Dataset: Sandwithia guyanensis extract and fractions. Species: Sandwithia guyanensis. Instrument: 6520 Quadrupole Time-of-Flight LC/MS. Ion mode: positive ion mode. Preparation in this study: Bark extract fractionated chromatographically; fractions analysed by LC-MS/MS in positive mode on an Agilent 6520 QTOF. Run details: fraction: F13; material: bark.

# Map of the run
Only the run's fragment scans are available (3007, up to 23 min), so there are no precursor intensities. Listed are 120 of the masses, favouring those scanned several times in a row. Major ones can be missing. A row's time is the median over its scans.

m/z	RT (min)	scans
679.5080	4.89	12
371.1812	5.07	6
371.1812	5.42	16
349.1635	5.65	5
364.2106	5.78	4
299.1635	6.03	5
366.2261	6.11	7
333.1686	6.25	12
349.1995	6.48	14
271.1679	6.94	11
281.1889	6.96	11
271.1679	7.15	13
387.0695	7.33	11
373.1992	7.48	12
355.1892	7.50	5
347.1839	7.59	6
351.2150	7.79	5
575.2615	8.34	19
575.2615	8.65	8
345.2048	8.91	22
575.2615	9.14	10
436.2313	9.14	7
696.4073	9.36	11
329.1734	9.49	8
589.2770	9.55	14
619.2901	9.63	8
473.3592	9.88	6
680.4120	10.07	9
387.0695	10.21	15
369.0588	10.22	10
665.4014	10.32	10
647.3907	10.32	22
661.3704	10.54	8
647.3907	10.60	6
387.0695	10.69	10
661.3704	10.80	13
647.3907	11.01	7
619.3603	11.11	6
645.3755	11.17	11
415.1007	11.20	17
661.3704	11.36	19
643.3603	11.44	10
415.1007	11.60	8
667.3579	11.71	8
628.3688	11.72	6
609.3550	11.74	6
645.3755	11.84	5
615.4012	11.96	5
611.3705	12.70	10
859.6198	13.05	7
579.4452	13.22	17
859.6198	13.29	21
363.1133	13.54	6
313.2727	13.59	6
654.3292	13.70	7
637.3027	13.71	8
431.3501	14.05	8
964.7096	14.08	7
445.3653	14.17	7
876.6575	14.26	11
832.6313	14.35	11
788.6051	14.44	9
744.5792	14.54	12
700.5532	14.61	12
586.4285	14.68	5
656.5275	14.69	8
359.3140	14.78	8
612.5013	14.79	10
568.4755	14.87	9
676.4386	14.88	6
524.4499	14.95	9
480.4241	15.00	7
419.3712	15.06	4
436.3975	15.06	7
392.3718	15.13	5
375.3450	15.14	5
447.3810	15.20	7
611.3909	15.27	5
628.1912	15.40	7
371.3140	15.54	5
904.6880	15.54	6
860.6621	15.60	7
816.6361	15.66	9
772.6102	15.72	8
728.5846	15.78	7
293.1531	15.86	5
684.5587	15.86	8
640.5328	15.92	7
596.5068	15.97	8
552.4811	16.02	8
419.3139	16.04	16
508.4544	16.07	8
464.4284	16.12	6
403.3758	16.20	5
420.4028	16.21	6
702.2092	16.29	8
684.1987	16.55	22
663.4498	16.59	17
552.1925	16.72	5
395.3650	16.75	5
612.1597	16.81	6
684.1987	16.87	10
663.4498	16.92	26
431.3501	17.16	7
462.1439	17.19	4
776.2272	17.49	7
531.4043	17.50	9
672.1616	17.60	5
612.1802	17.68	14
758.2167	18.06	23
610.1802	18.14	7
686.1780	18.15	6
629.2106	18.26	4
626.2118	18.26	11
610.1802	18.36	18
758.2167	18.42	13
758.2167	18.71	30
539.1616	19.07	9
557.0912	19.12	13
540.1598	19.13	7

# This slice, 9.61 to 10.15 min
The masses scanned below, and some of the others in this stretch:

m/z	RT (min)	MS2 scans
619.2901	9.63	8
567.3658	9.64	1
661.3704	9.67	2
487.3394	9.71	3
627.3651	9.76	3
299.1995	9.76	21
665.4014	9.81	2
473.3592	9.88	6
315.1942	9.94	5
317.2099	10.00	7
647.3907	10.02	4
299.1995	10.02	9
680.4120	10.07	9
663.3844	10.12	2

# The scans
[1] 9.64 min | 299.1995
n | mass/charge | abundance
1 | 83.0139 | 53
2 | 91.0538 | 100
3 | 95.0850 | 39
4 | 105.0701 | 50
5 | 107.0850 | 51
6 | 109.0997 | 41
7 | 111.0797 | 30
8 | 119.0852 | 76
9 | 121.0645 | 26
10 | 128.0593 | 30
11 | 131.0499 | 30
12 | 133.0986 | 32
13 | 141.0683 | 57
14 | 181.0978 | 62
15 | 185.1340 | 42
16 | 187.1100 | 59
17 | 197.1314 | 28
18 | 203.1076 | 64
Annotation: Composition C20H27O2+; not identified further.
Fragment ions: m/z 91.0538 C7H7+; m/z 95.0850 C7H11+; m/z 105.0701 C8H9+; m/z 107.0850 C8H11+; m/z 111.0797 C7H11O+; m/z 119.0852 C9H11+; m/z 121.0645 C8H9O+; m/z 131.0499 C9H7O+; m/z 203.1076 C13H15O2+ loss of C7H12

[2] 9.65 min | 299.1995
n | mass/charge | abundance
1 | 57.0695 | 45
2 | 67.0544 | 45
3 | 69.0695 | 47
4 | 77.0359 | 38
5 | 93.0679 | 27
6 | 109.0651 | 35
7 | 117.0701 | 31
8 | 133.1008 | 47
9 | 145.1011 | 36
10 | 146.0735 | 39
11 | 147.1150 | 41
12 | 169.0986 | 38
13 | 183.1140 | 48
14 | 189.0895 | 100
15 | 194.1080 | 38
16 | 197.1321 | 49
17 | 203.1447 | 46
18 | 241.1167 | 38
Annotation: Ion formula probably C20H27O2+.

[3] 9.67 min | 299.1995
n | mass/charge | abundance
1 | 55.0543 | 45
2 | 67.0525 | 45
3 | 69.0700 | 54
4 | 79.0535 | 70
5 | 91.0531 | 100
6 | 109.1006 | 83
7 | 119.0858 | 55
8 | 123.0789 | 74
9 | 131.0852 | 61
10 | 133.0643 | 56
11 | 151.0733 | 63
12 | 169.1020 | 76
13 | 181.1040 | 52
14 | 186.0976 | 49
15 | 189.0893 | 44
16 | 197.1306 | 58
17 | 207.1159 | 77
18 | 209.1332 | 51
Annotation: Composition C20H27O2+; not identified further.
Fragment ions: m/z 55.0543 C4H7+; m/z 69.0700 C5H9+; m/z 79.0535 C6H7+; m/z 109.1006 C8H13+; m/z 119.0858 C9H11+; m/z 131.0852 C10H11+; m/z 133.0643 C9H9O+; m/z 169.1020 C13H13+; m/z 209.1332 C16H17+ loss of C4H10O2

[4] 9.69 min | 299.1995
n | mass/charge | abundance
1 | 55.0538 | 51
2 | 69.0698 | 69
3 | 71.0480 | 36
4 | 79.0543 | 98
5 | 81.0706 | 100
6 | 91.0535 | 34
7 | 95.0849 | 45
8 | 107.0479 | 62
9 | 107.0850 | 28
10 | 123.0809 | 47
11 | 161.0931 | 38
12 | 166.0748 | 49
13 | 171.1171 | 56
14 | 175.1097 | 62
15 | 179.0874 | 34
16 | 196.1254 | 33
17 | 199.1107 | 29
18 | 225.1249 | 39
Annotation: Composition C20H27O2+; not identified further.

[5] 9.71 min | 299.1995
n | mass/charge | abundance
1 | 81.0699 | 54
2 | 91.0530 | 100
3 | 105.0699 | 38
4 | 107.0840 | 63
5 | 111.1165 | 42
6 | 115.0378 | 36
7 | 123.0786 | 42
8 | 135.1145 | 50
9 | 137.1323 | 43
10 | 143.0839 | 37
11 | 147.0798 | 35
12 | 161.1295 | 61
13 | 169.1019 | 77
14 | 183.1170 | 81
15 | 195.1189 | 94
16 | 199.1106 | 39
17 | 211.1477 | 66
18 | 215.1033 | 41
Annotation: Ion formula probably C20H27O2+.

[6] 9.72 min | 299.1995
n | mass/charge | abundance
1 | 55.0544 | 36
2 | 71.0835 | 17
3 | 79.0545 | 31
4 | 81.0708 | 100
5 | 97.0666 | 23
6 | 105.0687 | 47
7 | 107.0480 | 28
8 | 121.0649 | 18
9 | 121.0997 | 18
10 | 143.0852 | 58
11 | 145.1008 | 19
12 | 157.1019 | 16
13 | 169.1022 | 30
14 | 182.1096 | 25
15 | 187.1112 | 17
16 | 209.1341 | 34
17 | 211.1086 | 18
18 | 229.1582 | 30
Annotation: Ion formula probably C20H27O2+.
Fragment ions: m/z 55.0544 C4H7+; m/z 79.0545 C6H7+; m/z 81.0708 C6H9+; m/z 121.0649 C8H9O+; m/z 143.0852 C11H11+; m/z 145.1008 C11H13+; m/z 157.1019 C12H13+; m/z 169.1022 C13H13+; m/z 182.1096 C14H14+•; m/z 187.1112 C13H15O+; m/z 229.1582 C16H21O+ loss of C4H6O

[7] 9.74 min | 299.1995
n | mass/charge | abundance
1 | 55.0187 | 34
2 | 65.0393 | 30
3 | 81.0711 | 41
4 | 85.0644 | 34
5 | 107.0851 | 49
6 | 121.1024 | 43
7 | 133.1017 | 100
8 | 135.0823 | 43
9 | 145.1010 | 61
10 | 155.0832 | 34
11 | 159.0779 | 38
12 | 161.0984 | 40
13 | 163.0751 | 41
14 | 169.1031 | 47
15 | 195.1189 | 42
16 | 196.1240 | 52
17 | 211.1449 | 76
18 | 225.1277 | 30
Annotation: Composition C20H27O2+; not identified further.

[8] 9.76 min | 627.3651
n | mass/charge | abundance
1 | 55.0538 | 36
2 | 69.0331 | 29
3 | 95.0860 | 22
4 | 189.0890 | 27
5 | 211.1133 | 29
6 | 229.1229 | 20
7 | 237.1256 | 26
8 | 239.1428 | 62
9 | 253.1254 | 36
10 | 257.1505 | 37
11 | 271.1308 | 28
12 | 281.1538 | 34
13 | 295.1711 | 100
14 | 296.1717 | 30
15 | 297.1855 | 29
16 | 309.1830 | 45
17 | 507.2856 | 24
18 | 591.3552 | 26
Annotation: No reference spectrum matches. Formula: undetermined. Small ions: 95.0860 C7H11+, 55.0538 C4H7+.

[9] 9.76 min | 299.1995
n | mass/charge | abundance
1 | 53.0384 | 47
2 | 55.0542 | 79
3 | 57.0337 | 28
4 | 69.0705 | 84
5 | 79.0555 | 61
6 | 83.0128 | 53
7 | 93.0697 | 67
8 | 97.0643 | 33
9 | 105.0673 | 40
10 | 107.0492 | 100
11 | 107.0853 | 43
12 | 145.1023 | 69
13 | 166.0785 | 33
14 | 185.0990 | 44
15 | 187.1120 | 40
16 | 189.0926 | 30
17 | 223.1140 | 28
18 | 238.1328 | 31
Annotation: Composition C20H27O2+; not identified further.
Fragment ions: m/z 53.0384 C4H5+; m/z 55.0542 C4H7+; m/z 57.0337 C3H5O+; m/z 69.0705 C5H9+; m/z 83.0128 C4H3O2+; m/z 93.0697 C7H9+; m/z 97.0643 C6H9O+; m/z 107.0492 C7H7O+; m/z 107.0853 C8H11+; m/z 166.0785 C13H10+•; m/z 187.1120 C13H15O+

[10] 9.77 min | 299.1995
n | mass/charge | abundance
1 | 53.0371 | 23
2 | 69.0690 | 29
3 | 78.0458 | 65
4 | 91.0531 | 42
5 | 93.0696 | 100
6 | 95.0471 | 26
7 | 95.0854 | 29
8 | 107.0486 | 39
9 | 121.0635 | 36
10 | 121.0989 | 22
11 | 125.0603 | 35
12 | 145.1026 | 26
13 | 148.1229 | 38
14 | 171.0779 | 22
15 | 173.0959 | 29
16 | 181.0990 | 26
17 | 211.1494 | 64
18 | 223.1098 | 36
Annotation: Composition C20H27O2+; not identified further.

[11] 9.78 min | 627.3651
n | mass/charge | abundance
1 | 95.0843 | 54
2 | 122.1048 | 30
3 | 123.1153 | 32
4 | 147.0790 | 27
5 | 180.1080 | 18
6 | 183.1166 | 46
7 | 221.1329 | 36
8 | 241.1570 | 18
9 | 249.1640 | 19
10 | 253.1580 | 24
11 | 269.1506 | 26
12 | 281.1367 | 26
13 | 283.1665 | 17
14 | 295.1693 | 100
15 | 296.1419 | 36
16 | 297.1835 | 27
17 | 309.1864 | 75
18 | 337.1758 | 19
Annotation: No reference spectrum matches. Formula: undetermined.

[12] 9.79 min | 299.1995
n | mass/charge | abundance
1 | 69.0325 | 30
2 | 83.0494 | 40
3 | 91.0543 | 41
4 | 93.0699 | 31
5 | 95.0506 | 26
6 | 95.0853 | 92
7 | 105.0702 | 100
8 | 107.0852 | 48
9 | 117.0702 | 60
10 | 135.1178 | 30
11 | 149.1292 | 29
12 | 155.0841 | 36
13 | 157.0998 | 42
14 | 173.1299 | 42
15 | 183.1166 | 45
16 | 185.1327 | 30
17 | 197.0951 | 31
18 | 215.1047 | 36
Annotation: Composition C20H27O2+; not identified further.
Structure candidates for C20H26O2 [M+H]+, most likely first: Norethindrone, C#CC1(O)CCC2C3CCC4=CC(=O)CCC4C3CCC21C: 10%; not listed: 90%
Fragment ions: m/z 83.0494 C5H7O+; m/z 91.0543 C7H7+; m/z 93.0699 C7H9+; m/z 95.0853 C7H11+; m/z 105.0702 C8H9+; m/z 107.0852 C8H11+; m/z 117.0702 C9H9+; m/z 135.1178 C10H15+; m/z 183.1166 C14H15+; m/z 185.1327 C14H17+

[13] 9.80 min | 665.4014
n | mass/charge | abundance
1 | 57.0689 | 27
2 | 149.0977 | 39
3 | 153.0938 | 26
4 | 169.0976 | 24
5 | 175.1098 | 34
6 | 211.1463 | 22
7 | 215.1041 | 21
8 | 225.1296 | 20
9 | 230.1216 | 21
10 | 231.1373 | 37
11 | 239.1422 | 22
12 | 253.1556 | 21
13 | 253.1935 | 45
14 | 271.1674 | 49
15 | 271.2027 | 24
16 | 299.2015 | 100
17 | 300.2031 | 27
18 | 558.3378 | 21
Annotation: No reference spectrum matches. Formula: undetermined. Small ions: 169.0976 C8H13N2O2+.

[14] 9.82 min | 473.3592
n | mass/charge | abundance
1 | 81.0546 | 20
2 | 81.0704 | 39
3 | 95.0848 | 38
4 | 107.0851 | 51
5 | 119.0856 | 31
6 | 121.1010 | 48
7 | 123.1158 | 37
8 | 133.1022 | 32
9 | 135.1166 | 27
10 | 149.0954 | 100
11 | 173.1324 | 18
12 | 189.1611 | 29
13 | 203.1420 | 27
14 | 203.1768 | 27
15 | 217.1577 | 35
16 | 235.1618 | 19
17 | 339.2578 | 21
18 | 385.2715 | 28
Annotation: Composition C30H49O4+; not identified further. Class: Prenol lipids.
Structure candidates for C30H48O4 [M+H]+, most likely first: Echinocystic acid, CC1(C)CCC2(C(=O)O)C(O)CC3(C)C(=CCC4C5(C)CCC(O)C(C)(C)C5CCC43C)C2C1: 9%; Triptotriterpenic acid A, CC1(C(=O)O)CC(O)C2(C)CCC3(C)C(=CCC4C5(C)CCC(O)C(C)(C)C5CCC43C)C2C1: 7%; not listed: 84%
Fragment ions: m/z 81.0704 C6H9+; m/z 95.0848 C7H11+; m/z 107.0851 C8H11+; m/z 119.0856 C9H11+; m/z 121.1010 C9H13+; m/z 135.1166 C10H15+; m/z 149.0954 C10H13O+; m/z 173.1324 C13H17+

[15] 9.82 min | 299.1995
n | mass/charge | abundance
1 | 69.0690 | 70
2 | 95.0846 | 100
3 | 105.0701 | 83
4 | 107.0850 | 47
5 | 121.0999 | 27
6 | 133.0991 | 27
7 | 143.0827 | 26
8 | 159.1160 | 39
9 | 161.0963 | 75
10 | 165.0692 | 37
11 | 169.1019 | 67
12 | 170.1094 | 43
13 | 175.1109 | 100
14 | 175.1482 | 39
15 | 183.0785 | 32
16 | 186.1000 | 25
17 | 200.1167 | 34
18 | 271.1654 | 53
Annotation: Composition C20H27O2+; not identified further.
Fragment ions: m/z 69.0690 C5H9+; m/z 95.0846 C7H11+; m/z 105.0701 C8H9+; m/z 107.0850 C8H11+; m/z 159.1160 C12H15+; m/z 161.0963 C11H13O+; m/z 169.1019 C13H13+; m/z 170.1094 C13H14+•; m/z 175.1109 C12H15O+; m/z 175.1482 C13H19+

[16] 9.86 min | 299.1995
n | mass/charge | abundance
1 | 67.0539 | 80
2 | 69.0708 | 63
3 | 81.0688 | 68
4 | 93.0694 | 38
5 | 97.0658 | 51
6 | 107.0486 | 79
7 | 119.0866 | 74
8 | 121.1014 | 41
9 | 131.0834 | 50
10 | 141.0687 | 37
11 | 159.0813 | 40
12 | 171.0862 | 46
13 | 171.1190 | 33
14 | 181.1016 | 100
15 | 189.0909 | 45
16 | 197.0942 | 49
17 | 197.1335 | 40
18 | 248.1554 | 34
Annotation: Composition C20H27O2+; not identified further.
Fragment ions: m/z 67.0539 C5H7+; m/z 69.0708 C5H9+; m/z 93.0694 C7H9+; m/z 97.0658 C6H9O+; m/z 107.0486 C7H7O+; m/z 121.1014 C9H13+; m/z 159.0813 C11H11O+; m/z 181.1016 C14H13+; m/z 189.0909 C12H13O2+; m/z 197.1335 C15H17+; m/z 248.1554 C19H20+•

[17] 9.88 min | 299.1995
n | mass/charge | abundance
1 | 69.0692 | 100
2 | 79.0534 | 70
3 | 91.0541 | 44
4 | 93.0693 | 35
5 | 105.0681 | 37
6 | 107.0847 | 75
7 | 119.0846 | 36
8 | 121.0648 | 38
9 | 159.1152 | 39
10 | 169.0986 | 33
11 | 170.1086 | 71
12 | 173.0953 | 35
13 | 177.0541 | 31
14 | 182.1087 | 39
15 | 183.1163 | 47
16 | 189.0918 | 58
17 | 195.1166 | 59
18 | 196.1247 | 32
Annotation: Composition C20H27O2+; not identified further.
Structure candidates for C20H26O2 [M+H]+, most likely first: Norethynodrel, C#CC1(O)CCC2C3CCC4=C(CCC(=O)C4)C3CCC21C: 6%; 6-Methylenetestosterone, C=C1CC2C(CCC3(C)C(O)CCC23)C2(C)C=CC(=O)C=C12: 5%; C=C1CCC2C3CCC4=CC(=O)C=CC4(C)C3CCC2(C)O1: 4%; CC(C)=CCC=C(C)C1CC=C(C=O)C1C1C(=O)C=CC1C: 4%; not listed: 81%
Fragment ions: m/z 69.0692 C5H9+; m/z 79.0534 C6H7+; m/z 91.0541 C7H7+; m/z 93.0693 C7H9+; m/z 107.0847 C8H11+; m/z 119.0846 C9H11+; m/z 121.0648 C8H9O+; m/z 170.1086 C13H14+•; m/z 173.0953 C12H13O+; m/z 182.1087 C14H14+•; m/z 183.1163 C14H15+; m/z 189.0918 C12H13O2+; m/z 195.1166 C15H15+; m/z 196.1247 C15H16+•

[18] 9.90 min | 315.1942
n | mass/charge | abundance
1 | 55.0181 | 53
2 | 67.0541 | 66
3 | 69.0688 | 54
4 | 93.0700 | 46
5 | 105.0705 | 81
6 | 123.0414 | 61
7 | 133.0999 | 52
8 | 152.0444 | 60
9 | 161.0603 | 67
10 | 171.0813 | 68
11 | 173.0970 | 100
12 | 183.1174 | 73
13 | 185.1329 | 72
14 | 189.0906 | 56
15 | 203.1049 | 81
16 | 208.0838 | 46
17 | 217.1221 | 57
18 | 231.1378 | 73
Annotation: Composition C20H27O3+; not identified further.
Structure candidates for C20H26O3 [M+H]+, most likely first: Estradiol acetate, CC(=O)Oc1ccc2c(c1)CCC1C2CCC2(C)C(O)CCC12: 23%; 6-OxiraneBoldenone(MixtureofDiastereomers), CC12C=CC(=O)C=C1C1(CO1)CC1C2CCC2(C)C(O)CCC12: 7%; not listed: 70%
Fragment ions: m/z 55.0181 C3H3O+; m/z 67.0541 C5H7+; m/z 93.0700 C7H9+; m/z 105.0705 C8H9+; m/z 161.0603 C10H9O2+; m/z 171.0813 C12H11O+; m/z 173.0970 C12H13O+; m/z 183.1174 C14H15+; m/z 185.1329 C14H17+; m/z 189.0906 C12H13O2+; m/z 217.1221 C14H17O2+ loss of C6H10O; m/z 231.1378 C15H19O2+ loss of C5H8O

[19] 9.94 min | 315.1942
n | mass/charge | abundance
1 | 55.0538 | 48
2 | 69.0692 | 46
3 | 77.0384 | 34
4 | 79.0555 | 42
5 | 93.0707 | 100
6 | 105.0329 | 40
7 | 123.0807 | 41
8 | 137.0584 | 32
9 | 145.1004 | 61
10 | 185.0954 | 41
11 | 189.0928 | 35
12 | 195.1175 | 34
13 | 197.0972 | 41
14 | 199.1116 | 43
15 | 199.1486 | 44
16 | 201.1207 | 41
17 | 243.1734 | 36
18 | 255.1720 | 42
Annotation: Composition C20H27O3+; not identified further.
Fragment ions: m/z 55.0538 C4H7+; m/z 69.0692 C5H9+; m/z 77.0384 C6H5+; m/z 93.0707 C7H9+; m/z 105.0329 C7H5O+; m/z 123.0807 C8H11O+; m/z 145.1004 C11H13+; m/z 185.0954 C13H13O+; m/z 195.1175 C15H15+; m/z 197.0972 C14H13O+; m/z 199.1116 C14H15O+; m/z 199.1486 C15H19+; m/z 243.1734 C17H23O+ loss of C3H4O2

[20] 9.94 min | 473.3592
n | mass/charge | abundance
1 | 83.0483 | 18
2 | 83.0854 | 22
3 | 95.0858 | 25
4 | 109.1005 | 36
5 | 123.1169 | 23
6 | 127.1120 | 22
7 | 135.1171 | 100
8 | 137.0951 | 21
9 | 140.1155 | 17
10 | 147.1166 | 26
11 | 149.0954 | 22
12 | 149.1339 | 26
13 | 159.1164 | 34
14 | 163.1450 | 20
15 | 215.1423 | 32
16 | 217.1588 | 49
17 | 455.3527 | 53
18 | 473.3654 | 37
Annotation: Composition C30H49O4+; not identified further.
Fragment ions: m/z 83.0483 C5H7O+; m/z 83.0854 C6H11+; m/z 95.0858 C7H11+; m/z 109.1005 C8H13+; m/z 123.1169 C9H15+; m/z 127.1120 C8H15O+; m/z 135.1171 C10H15+; m/z 147.1166 C11H15+; m/z 149.0954 C10H13O+; m/z 159.1164 C12H15+; m/z 215.1423 C15H19O+; m/z 217.1588 C15H21O+; m/z 455.3527 C30H47O3+ loss of H2O; m/z 473.3654 C30H49O4+ precursor

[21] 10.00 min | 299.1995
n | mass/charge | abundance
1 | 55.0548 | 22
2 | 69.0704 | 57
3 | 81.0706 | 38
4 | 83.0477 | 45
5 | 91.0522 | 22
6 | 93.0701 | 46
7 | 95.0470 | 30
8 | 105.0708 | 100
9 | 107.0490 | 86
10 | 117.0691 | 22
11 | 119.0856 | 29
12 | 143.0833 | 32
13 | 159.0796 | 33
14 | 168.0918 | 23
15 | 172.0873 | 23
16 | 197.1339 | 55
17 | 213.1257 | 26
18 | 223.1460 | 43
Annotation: Composition C20H27O2+; not identified further.
Structure candidates for C20H26O2 [M+H]+, most likely first: Norethindrone, C#CC1(O)CCC2C3CCC4=CC(=O)CCC4C3CCC21C: 24%; not listed: 76%
Fragment ions: m/z 55.0548 C4H7+; m/z 69.0704 C5H9+; m/z 81.0706 C6H9+; m/z 93.0701 C7H9+; m/z 105.0708 C8H9+; m/z 107.0490 C7H7O+; m/z 117.0691 C9H9+; m/z 119.0856 C9H11+; m/z 159.0796 C11H11O+

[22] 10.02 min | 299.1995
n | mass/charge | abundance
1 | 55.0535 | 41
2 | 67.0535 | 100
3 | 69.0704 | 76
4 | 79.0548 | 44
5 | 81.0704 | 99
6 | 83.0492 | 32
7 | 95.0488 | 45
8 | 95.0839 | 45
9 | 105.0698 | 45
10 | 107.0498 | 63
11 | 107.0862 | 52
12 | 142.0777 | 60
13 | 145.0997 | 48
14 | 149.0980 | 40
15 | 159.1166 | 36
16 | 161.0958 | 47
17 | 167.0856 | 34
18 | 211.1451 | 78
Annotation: Composition C20H27O2+; not identified further.
Structure candidates for C20H26O2 [M+H]+, most likely first: Norethindrone, C#CC1(O)CCC2C3CCC4=CC(=O)CCC4C3CCC21C: 16%; not listed: 84%
Fragment ions: m/z 55.0535 C4H7+; m/z 67.0535 C5H7+; m/z 69.0704 C5H9+; m/z 79.0548 C6H7+; m/z 81.0704 C6H9+; m/z 83.0492 C5H7O+; m/z 95.0488 C6H7O+; m/z 105.0698 C8H9+; m/z 107.0498 C7H7O+; m/z 107.0862 C8H11+; m/z 142.0777 C11H10+•; m/z 159.1166 C12H15+; m/z 161.0958 C11H13O+; m/z 167.0856 C13H11+

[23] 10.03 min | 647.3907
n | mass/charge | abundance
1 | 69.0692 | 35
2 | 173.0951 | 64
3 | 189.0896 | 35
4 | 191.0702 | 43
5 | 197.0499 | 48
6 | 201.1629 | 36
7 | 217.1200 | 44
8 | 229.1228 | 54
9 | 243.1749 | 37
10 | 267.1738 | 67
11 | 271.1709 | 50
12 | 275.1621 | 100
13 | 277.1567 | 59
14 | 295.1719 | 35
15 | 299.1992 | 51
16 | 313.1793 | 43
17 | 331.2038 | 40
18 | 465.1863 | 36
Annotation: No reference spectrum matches. Formula: undetermined. Small ions: 69.0692 C5H9+.

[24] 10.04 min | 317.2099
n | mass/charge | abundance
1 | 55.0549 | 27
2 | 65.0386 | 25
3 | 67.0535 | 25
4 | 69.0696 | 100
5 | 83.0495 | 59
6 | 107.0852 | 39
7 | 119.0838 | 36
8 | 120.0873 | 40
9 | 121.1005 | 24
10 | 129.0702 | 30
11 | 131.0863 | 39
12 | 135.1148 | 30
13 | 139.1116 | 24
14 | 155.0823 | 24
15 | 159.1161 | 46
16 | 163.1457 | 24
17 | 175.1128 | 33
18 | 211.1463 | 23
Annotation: Composition C20H29O3+; not identified further.
Structure candidates for C20H28O3 [M+H]+, most likely first: 5,6-epoxyretinoate, CC(C=CC12OC1(C)CCCC2(C)C)=CC=CC(C)=CC(=O)O: 9%; hydroxyretinoate, CC(C=CC1=C(C)C(O)CCC1(C)C)=CC=CC(C)=CC(=O)O: 6%; not listed: 85%
Fragment ions: m/z 55.0549 C4H7+; m/z 65.0386 C5H5+; m/z 67.0535 C5H7+; m/z 69.0696 C5H9+; m/z 83.0495 C5H7O+; m/z 107.0852 C8H11+; m/z 121.1005 C9H13+; m/z 129.0702 C10H9+; m/z 131.0863 C10H11+; m/z 139.1116 C9H15O+; m/z 159.1161 C12H15+; m/z 175.1128 C12H15O+

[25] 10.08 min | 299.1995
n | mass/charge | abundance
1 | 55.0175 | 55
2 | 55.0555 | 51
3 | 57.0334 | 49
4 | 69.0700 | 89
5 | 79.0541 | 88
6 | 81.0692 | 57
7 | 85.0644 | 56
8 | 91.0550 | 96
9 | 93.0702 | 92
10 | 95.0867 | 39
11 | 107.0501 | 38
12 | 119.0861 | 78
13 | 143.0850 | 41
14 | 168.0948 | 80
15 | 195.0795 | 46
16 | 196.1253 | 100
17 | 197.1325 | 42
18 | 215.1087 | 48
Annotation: Composition C20H27O2+; not identified further.
Fragment ions: m/z 55.0175 C3H3O+; m/z 57.0334 C3H5O+; m/z 69.0700 C5H9+; m/z 79.0541 C6H7+; m/z 81.0692 C6H9+; m/z 85.0644 C5H9O+; m/z 91.0550 C7H7+; m/z 93.0702 C7H9+; m/z 107.0501 C7H7O+; m/z 119.0861 C9H11+; m/z 143.0850 C11H11+; m/z 196.1253 C15H16+•; m/z 197.1325 C15H17+

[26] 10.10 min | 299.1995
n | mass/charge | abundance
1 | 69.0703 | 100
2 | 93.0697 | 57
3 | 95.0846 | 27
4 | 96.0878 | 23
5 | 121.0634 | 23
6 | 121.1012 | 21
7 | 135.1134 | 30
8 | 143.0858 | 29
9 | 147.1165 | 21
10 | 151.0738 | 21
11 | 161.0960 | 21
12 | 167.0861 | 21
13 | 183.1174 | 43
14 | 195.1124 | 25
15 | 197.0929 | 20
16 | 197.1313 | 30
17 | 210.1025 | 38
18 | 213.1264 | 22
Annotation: Composition C20H27O2+; not identified further.
Fragment ions: m/z 69.0703 C5H9+; m/z 93.0697 C7H9+; m/z 121.1012 C9H13+; m/z 143.0858 C11H11+; m/z 147.1165 C11H15+; m/z 161.0960 C11H13O+; m/z 167.0861 C13H11+; m/z 183.1174 C14H15+

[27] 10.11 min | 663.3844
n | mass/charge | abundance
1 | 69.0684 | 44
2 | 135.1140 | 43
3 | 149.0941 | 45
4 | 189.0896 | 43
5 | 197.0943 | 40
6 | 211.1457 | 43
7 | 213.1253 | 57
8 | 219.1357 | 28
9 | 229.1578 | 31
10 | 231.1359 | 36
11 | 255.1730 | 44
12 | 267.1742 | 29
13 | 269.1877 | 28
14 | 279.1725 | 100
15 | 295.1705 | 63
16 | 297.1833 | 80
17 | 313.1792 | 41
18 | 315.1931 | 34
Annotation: Ion formula probably C40H55O8+. This ion alone may not settle the call.

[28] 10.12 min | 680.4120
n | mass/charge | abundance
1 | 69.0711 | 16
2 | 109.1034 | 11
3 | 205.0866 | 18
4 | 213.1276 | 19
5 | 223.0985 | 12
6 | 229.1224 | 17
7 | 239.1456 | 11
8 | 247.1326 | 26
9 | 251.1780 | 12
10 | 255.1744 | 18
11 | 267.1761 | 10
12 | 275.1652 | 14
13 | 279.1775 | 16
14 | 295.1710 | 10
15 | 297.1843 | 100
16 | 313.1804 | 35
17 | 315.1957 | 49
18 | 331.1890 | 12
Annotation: Likely formula C40H54O8 ([M+NH4]+, ion C40H58NO8+).
Fragment ions: m/z 205.0866 C12H13O3+; m/z 213.1276 C15H17O+; m/z 223.0985 C15H13NO+•; m/z 229.1224 C15H17O2+; m/z 247.1326 C15H19O3+; m/z 255.1744 C18H23O+; m/z 275.1652 C17H23O3+; m/z 297.1843 C20H25O2+; m/z 313.1804 C20H25O3+; m/z 315.1957 C20H27O3+

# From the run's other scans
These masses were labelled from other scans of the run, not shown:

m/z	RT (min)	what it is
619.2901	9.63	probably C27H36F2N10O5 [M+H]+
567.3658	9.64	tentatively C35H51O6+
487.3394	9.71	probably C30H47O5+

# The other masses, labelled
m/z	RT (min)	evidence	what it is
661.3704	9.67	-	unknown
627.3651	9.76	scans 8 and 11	unknown
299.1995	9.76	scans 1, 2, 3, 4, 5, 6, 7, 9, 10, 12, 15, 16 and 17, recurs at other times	C20H27O2+ (perhaps background, or a peak's tail)
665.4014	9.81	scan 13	unknown
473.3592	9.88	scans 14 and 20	C30H49O4+
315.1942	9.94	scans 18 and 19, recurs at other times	C20H27O3+ (perhaps background, or a peak's tail)
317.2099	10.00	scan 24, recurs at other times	C20H29O3+ (perhaps background, or a peak's tail)
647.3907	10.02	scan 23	unknown
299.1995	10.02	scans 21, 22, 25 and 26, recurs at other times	C20H27O2+ (perhaps background, or a peak's tail)
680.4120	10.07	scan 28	probably C40H54O8 [M+NH4]+
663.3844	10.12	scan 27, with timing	probably [M+H]+ of the molecule that gives 680.4120 (C40H54O8)

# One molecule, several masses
- At 10.07 min, 2 masses probably come from one molecule, C40H54O8: 680.4120 [M+NH4]+ and 663.3844 [M+H]+.